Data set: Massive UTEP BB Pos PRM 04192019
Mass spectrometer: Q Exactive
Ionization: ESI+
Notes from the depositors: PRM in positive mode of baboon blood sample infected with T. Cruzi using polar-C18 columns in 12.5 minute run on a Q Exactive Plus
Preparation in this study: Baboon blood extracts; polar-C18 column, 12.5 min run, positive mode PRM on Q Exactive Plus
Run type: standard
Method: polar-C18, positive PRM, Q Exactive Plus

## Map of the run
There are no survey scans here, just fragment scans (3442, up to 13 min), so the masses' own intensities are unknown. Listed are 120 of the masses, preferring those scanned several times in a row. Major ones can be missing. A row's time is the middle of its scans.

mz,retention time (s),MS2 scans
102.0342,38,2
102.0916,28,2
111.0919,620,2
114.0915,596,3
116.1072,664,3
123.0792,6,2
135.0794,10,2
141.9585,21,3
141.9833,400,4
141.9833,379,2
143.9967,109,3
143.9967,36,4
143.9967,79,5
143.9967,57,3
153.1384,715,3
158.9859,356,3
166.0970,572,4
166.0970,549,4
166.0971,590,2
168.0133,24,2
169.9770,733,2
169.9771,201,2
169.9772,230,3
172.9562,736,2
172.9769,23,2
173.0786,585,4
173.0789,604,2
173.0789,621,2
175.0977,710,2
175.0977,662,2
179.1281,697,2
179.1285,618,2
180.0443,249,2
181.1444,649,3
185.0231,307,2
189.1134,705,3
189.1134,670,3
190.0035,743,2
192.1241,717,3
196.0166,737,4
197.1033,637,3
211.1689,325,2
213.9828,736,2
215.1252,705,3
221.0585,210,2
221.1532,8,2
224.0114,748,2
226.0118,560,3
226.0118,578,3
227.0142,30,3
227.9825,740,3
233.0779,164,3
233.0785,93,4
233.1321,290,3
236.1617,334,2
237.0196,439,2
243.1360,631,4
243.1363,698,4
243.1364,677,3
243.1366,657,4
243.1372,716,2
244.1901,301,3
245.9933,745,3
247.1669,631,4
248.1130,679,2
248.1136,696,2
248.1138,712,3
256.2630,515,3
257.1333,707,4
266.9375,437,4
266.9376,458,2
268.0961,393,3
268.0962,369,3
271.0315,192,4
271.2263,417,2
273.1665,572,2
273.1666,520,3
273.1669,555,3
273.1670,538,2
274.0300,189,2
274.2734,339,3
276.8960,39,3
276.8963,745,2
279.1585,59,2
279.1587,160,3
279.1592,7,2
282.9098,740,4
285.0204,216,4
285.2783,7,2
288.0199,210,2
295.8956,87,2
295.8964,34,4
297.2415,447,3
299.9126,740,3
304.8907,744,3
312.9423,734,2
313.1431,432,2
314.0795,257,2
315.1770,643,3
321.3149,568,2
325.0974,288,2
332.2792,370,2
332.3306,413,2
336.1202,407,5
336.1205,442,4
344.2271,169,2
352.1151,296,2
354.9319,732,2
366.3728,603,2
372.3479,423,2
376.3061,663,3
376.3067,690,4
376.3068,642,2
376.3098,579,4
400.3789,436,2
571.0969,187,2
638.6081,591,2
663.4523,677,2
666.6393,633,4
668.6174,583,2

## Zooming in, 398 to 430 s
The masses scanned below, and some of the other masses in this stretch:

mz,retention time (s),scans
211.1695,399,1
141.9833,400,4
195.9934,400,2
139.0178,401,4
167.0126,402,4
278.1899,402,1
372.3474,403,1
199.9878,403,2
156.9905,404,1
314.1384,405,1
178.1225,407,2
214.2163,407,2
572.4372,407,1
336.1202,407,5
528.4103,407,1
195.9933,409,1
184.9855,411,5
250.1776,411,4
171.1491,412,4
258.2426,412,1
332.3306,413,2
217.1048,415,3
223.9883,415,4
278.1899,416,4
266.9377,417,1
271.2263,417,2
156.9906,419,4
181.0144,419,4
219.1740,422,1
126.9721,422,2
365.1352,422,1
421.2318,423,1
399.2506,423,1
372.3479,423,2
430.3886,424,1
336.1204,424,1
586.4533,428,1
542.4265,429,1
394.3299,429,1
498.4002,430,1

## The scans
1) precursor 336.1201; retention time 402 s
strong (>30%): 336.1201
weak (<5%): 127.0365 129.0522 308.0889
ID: Tentative composition C18H19NNaO4+. Confidence 0.65.
Fragment ions: 127.0365: C4H8NaO3+ | 129.0522: C4H10NaO3+ | 308.0889: C16H15NNaO4+ (loss of C2H4) | 336.1201: C18H19NNaO4+ precursor

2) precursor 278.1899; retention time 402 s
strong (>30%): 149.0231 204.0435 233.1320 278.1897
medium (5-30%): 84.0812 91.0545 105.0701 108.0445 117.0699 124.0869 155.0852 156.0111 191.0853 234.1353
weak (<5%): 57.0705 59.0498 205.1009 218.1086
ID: The ion is C20H24N+. Confidence 1.00. Class: Dibenzocycloheptenes.
Fragment ions: 57.0705: C4H9+ | 84.0812: C5H10N+ | 91.0545: C7H7+ | 105.0701: C8H9+ | 117.0699: C9H9+ | 155.0852: C12H11+ | 191.0853: C15H11+ (loss of C5H13N) | 205.1009: C16H13+ (loss of C4H11N) | 233.1320: C18H17+ (loss of C2H7N) | 278.1897: C20H24N+ precursor

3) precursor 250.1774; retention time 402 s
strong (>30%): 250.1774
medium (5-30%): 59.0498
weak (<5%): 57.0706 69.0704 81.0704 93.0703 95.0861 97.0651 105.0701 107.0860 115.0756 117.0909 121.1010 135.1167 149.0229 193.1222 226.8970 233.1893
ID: Ion C13H25NNaO2+, likely [M+Na]+ of C13H25NO2; structure open. This ion alone may not settle the call. Confidence 0.78.
Fragment ions: 57.0706: C4H9+ | 59.0498: C3H7O+ | 69.0704: C5H9+ | 81.0704: C6H9+ | 93.0703: C7H9+ | 95.0861: C7H11+ | 97.0651: C6H9O+ | 105.0701: C8H9+ | 107.0860: C8H11+ | 115.0756: C6H11O2+ | 117.0909: C6H13O2+ | 121.1010: C9H13+ | 135.1167: C10H15+ | 250.1774: C13H25NNaO2+ precursor

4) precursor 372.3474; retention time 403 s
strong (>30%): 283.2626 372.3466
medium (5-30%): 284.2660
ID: Likely 2-hexadecanoyloxyethyl-(2-hydroxyethyl)-dimethylazanium, CCCCCCCCCCCCCCCC(=O)OCC[N+](C)(C)CCO or a close isomer (C22H46NO3, [M]+). Confidence 0.81.
Fragment ions: 283.2626: C18H35O2+ (loss of C4H11NO) | 372.3466: C22H46NO3+ precursor

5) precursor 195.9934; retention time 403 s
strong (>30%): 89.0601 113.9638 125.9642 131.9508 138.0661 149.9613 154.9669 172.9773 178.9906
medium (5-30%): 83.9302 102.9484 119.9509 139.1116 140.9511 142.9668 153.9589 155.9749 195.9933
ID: Likely inorganic or metal-containing ion. Confidence 0.80.

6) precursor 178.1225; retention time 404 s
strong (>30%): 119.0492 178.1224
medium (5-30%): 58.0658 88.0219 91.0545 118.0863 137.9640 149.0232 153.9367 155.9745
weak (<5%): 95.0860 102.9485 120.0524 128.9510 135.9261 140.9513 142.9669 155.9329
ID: The ion is C11H16NO+.

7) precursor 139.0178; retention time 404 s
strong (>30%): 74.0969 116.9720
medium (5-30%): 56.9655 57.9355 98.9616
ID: Likely inorganic or metal-containing ion. Confidence 0.80.

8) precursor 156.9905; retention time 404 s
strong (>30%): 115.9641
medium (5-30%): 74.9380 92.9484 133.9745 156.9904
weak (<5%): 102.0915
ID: Likely inorganic or metal-containing ion. Confidence 0.80.

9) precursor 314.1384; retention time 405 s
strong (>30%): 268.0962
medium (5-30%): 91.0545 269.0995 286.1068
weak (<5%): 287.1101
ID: Likely Coumarin 314, CCOC(=O)c1cc2cc3c4c(c2oc1=O)CCCN4CCC3 (C18H19NO4, [M+H]+). Confidence 0.88.
Fragment ions: 91.0545: C7H7+ benzyl/tropylium | 268.0962: C16H14NO3+ (loss of C2H6O) | 286.1068: C16H16NO4+ (loss of C2H4)
Chance of each structure for C18H19NO4 [M+H]+: Coumarin 314, CCOC(=O)c1cc2cc3c4c(c2oc1=O)CCCN4CCC3 0.88 | none of these 0.12

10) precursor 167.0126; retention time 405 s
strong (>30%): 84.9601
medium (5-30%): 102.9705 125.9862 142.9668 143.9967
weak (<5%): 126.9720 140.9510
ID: Likely inorganic or metal-containing ion. Confidence 0.80.

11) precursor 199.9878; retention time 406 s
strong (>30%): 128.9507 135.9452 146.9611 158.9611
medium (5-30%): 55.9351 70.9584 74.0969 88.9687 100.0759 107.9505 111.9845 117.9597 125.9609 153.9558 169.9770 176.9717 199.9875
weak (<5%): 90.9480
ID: Likely inorganic or metal-containing ion. Confidence 0.80.

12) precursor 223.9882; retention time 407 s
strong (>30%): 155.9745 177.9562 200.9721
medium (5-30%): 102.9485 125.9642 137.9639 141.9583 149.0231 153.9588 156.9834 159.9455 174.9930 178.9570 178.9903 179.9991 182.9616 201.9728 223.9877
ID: Likely inorganic or metal-containing ion. Confidence 0.80.

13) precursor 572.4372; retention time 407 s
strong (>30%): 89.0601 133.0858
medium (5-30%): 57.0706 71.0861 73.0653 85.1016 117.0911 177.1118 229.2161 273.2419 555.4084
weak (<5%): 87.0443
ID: [M+NH4]+ of C28H58O10; a weak lead is CCCCCCCCCCOCCOCCOCCOCCOCCOCCOCCOCCOCCO or something close to it. Confidence 0.54. Class: Organooxygen compounds.
Fragment ions: 57.0706: C4H9+ | 71.0861: C5H11+ | 73.0653: C4H9O+ | 85.1016: C6H13+ | 87.0443: C4H7O2+ | 89.0601: C4H9O2+ | 117.0911: C6H13O2+ | 133.0858: C6H13O3+ | 177.1118: C8H17O4+ | 229.2161: C14H29O2+ | 273.2419: C16H33O3+

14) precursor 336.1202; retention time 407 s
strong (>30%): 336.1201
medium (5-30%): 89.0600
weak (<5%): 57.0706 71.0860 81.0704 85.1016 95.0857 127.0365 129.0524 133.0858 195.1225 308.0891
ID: Likely Coumarin 314, CCOC(=O)c1cc2cc3c4c(c2oc1=O)CCCN4CCC3 (C18H19NO4, [M+Na]+). Confidence 0.72.
Fragment ions: 57.0706: C4H9+ | 71.0860: C5H11+ | 81.0704: C6H9+ | 85.1016: C6H13+ | 95.0857: C7H11+ | 127.0365: C4H8NaO3+ | 129.0524: C4H10NaO3+ | 308.0891: C16H15NNaO4+ (loss of C2H4) | 336.1201: C18H19NNaO4+ precursor
Chance of each structure for C18H19NO4 [M+Na]+: Coumarin 314, CCOC(=O)c1cc2cc3c4c(c2oc1=O)CCCN4CCC3 0.72 | CCOC(=O)C1=Cc2cc3c4c(c2OC1)C(=O)CCN4CCC3 0.06 | none of these 0.22

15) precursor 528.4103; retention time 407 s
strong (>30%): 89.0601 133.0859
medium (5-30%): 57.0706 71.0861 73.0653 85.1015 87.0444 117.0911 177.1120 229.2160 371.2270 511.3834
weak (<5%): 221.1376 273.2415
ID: Likely CCCCCCCCCCOCCOCCOCCOCCOCCOCCOCCOCCO or a close isomer (C26H54O9, [M+NH4]+). Confidence 0.71. Class: Organooxygen compounds.
Fragment ions: 57.0706: C4H9+ | 71.0861: C5H11+ | 73.0653: C4H9O+ | 85.1015: C6H13+ | 87.0444: C4H7O2+ | 89.0601: C4H9O2+ | 117.0911: C6H13O2+ | 133.0859: C6H13O3+ | 177.1120: C8H17O4+ | 229.2160: C14H29O2+ | 371.2270: C16H35O9+ | 511.3834: C26H55O9+ (loss of NH3)

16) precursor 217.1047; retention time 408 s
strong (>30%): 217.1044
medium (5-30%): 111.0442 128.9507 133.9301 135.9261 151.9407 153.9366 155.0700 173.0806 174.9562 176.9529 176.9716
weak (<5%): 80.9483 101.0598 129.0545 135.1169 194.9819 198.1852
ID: Likely inorganic or metal-containing ion. This scan alone may not settle the call. Confidence 0.78.

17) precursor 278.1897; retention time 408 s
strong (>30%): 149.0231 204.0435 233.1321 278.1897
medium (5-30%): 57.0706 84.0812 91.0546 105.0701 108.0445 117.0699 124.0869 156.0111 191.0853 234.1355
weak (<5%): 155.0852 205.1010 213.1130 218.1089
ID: The ion is C20H24N+.

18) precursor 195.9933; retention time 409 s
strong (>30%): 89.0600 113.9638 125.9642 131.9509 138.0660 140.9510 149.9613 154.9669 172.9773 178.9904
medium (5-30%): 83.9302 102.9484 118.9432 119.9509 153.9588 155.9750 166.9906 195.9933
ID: Likely inorganic or metal-containing ion. Confidence 0.80.

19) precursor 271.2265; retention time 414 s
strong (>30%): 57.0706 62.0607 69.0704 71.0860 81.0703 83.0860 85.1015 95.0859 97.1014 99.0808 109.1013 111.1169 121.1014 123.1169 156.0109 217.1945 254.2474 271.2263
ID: The ion is C16H31O3+. Confidence 0.94.
Fragment ions: 57.0706: C4H9+ | 69.0704: C5H9+ | 71.0860: C5H11+ | 81.0703: C6H9+ | 83.0860: C6H11+ | 85.1015: C6H13+ | 95.0859: C7H11+ | 97.1014: C7H13+ | 99.0808: C6H11O+ | 109.1013: C8H13+ | 111.1169: C8H15+ | 121.1014: C9H13+ | 123.1169: C9H15+ | 217.1945: C16H25+ (loss of 3 H2O) | 271.2263: C16H31O3+ precursor

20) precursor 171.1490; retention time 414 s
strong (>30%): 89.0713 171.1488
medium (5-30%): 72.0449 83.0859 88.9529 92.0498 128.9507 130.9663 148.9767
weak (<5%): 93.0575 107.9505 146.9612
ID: [M+H]+ of C9H18N2O; best candidate, uncertain: 3-Cyclohexyl-1,1-dimethylurea, CN(C)C(=O)NC1CCCCC1. Confidence 0.52.
Fragment ions: 72.0449: C3H6NO+ (loss of C6H13N) | 83.0859: C6H11+ (loss of C3H8N2O) | 89.0713: C3H9N2O+ (loss of C6H10) | 92.0498: C6H6N+ | 171.1488: C9H19N2O+ precursor
Chance of each structure for C9H18N2O [M+H]+: 3-Cyclohexyl-1,1-dimethylurea, CN(C)C(=O)NC1CCCCC1 0.52 | none of these 0.48

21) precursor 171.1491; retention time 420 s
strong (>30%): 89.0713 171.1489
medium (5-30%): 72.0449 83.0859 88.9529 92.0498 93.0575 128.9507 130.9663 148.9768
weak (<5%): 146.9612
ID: [M+H]+ of C9H18N2O; best candidate, uncertain: 3-Cyclohexyl-1,1-dimethylurea, CN(C)C(=O)NC1CCCCC1. Confidence 0.52.
Fragment ions: 72.0449: C3H6NO+ (loss of C6H13N) | 83.0859: C6H11+ (loss of C3H8N2O) | 89.0713: C3H9N2O+ (loss of C6H10) | 92.0498: C6H6N+ | 171.1489: C9H19N2O+ precursor
Chance of each structure for C9H18N2O [M+H]+: 3-Cyclohexyl-1,1-dimethylurea, CN(C)C(=O)NC1CCCCC1 0.52 | none of these 0.48

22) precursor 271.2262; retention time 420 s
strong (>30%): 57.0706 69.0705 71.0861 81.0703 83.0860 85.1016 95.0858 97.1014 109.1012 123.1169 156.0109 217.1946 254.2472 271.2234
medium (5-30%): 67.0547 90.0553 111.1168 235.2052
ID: The ion is C16H31O3+. Confidence 0.94.
Fragment ions: 57.0706: C4H9+ | 67.0547: C5H7+ | 69.0705: C5H9+ | 71.0861: C5H11+ | 81.0703: C6H9+ | 83.0860: C6H11+ | 85.1016: C6H13+ | 95.0858: C7H11+ | 97.1014: C7H13+ | 109.1012: C8H13+ | 111.1168: C8H15+ | 123.1169: C9H15+ | 217.1946: C16H25+ (loss of 3 H2O) | 235.2052: C16H27O+ (loss of 2 H2O)

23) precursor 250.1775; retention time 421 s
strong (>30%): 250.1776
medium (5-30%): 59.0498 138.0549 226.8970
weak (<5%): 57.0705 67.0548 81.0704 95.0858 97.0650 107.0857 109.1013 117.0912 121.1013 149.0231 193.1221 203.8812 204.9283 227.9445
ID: Ion C13H25NNaO2+, likely [M+Na]+ of C13H25NO2; structure open. This ion alone may not settle the call. Confidence 0.80.
Fragment ions: 57.0705: C4H9+ | 59.0498: C3H7O+ | 67.0548: C5H7+ | 81.0704: C6H9+ | 95.0858: C7H11+ | 97.0650: C6H9O+ | 107.0857: C8H11+ | 109.1013: C8H13+ | 117.0912: C6H13O2+ | 121.1013: C9H13+ | 250.1776: C13H25NNaO2+ precursor

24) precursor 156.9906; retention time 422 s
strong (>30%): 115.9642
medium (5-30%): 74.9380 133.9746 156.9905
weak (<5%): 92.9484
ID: Likely inorganic or metal-containing ion. Confidence 0.80.

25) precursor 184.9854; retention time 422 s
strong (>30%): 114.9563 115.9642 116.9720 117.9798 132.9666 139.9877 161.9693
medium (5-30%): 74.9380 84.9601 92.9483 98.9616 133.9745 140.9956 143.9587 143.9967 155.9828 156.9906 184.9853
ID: Likely inorganic or metal-containing ion. Confidence 0.80.

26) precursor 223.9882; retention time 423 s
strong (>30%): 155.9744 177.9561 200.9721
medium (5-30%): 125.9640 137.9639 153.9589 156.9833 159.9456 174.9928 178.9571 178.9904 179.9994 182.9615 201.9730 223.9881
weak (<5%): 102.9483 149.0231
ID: Likely inorganic or metal-containing ion. Confidence 0.80.

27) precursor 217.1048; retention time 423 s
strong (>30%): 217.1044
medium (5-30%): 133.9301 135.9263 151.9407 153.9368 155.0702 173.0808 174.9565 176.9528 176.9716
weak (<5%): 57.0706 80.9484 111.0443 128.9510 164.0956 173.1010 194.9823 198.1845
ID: Fragments with one fitting formula: 57.0706 C4H9+.

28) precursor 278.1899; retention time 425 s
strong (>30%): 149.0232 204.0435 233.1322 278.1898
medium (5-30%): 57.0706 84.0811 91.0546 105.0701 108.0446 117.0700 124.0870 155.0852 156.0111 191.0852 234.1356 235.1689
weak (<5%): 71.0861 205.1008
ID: The ion is C20H24N+.

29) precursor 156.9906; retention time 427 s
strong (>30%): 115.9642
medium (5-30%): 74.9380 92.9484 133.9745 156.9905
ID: Likely inorganic or metal-containing ion. Confidence 0.80.

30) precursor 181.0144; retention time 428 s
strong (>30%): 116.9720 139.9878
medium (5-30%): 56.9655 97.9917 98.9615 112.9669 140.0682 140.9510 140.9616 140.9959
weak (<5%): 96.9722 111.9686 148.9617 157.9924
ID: Likely inorganic or metal-containing ion. Confidence 0.80.

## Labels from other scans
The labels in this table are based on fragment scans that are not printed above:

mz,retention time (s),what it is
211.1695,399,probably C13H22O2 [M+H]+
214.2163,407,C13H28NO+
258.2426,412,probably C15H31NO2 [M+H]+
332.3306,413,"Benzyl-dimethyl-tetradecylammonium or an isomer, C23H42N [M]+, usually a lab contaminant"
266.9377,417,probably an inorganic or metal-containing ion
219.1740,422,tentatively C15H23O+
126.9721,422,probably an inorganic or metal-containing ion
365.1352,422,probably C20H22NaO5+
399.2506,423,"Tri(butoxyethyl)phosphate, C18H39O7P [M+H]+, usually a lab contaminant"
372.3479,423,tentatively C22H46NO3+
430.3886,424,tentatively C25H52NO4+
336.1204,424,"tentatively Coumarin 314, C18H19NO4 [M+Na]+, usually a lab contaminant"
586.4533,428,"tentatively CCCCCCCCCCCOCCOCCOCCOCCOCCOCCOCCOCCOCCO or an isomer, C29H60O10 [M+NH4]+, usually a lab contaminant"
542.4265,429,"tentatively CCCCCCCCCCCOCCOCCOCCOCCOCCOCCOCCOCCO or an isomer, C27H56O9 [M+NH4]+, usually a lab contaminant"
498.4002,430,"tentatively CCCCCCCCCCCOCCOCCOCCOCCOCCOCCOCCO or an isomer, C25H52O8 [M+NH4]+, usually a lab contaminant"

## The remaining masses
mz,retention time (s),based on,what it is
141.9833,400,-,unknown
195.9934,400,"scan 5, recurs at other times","probably an inorganic or metal-containing ion (perhaps background, or a peak's tail)"
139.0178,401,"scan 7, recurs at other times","probably an inorganic or metal-containing ion (perhaps background, or a peak's tail)"
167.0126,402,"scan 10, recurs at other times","probably an inorganic or metal-containing ion (perhaps background, or a peak's tail)"
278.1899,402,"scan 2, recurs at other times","C20H24N+ (perhaps background, or a peak's tail)"
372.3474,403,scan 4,"likely 2-hexadecanoyloxyethyl-(2-hydroxyethyl)-dimethylazanium or an isomer, C22H46NO3 [M]+"
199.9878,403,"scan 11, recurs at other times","probably an inorganic or metal-containing ion (perhaps background, or a peak's tail)"
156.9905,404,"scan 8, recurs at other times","probably an inorganic or metal-containing ion (perhaps background, or a peak's tail)"
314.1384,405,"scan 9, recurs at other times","likely Coumarin 314, C18H19NO4 [M+H]+, usually a lab contaminant (perhaps background, or a peak's tail)"
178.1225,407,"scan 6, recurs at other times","probably C11H16NO+ (perhaps background, or a peak's tail)"
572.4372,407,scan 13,"tentatively CCCCCCCCCCOCCOCCOCCOCCOCCOCCOCCOCCOCCO or an isomer, C28H58O10 [M+NH4]+, usually a lab contaminant"
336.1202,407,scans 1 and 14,"likely Coumarin 314, C18H19NO4 [M+Na]+, usually a lab contaminant"
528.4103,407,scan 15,"likely CCCCCCCCCCOCCOCCOCCOCCOCCOCCOCCOCCO or an isomer, C26H54O9 [M+NH4]+, usually a lab contaminant"
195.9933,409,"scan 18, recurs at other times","probably an inorganic or metal-containing ion (perhaps background, or a peak's tail)"
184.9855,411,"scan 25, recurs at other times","probably an inorganic or metal-containing ion (perhaps background, or a peak's tail)"
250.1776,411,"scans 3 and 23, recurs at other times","probably C13H25NO2 [M+Na]+ (perhaps background, or a peak's tail)"
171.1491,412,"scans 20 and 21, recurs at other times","tentatively 3-Cyclohexyl-1,1-dimethylurea, C9H18N2O [M+H]+ (perhaps background, or a peak's tail)"
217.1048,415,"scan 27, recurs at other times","unknown (perhaps background, or a peak's tail)"
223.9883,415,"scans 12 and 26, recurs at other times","probably an inorganic or metal-containing ion (perhaps background, or a peak's tail)"
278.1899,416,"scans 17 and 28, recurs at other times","probably C20H24N+ (perhaps background, or a peak's tail)"
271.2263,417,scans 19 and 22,C16H31O3+
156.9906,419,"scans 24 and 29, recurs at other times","probably an inorganic or metal-containing ion (perhaps background, or a peak's tail)"
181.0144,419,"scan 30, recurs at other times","probably an inorganic or metal-containing ion (perhaps background, or a peak's tail)"
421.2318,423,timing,"probably [M+Na]+ of the molecule that gives 399.2506 (Tri(butoxyethyl)phosphate), usually a lab contaminant"
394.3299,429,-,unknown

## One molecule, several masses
- At 423 s, 2 masses probably come from one molecule, Tri(butoxyethyl)phosphate (C18H39O7P), usually a lab contaminant: 399.2506 [M+H]+ and 421.2318 [M+Na]+.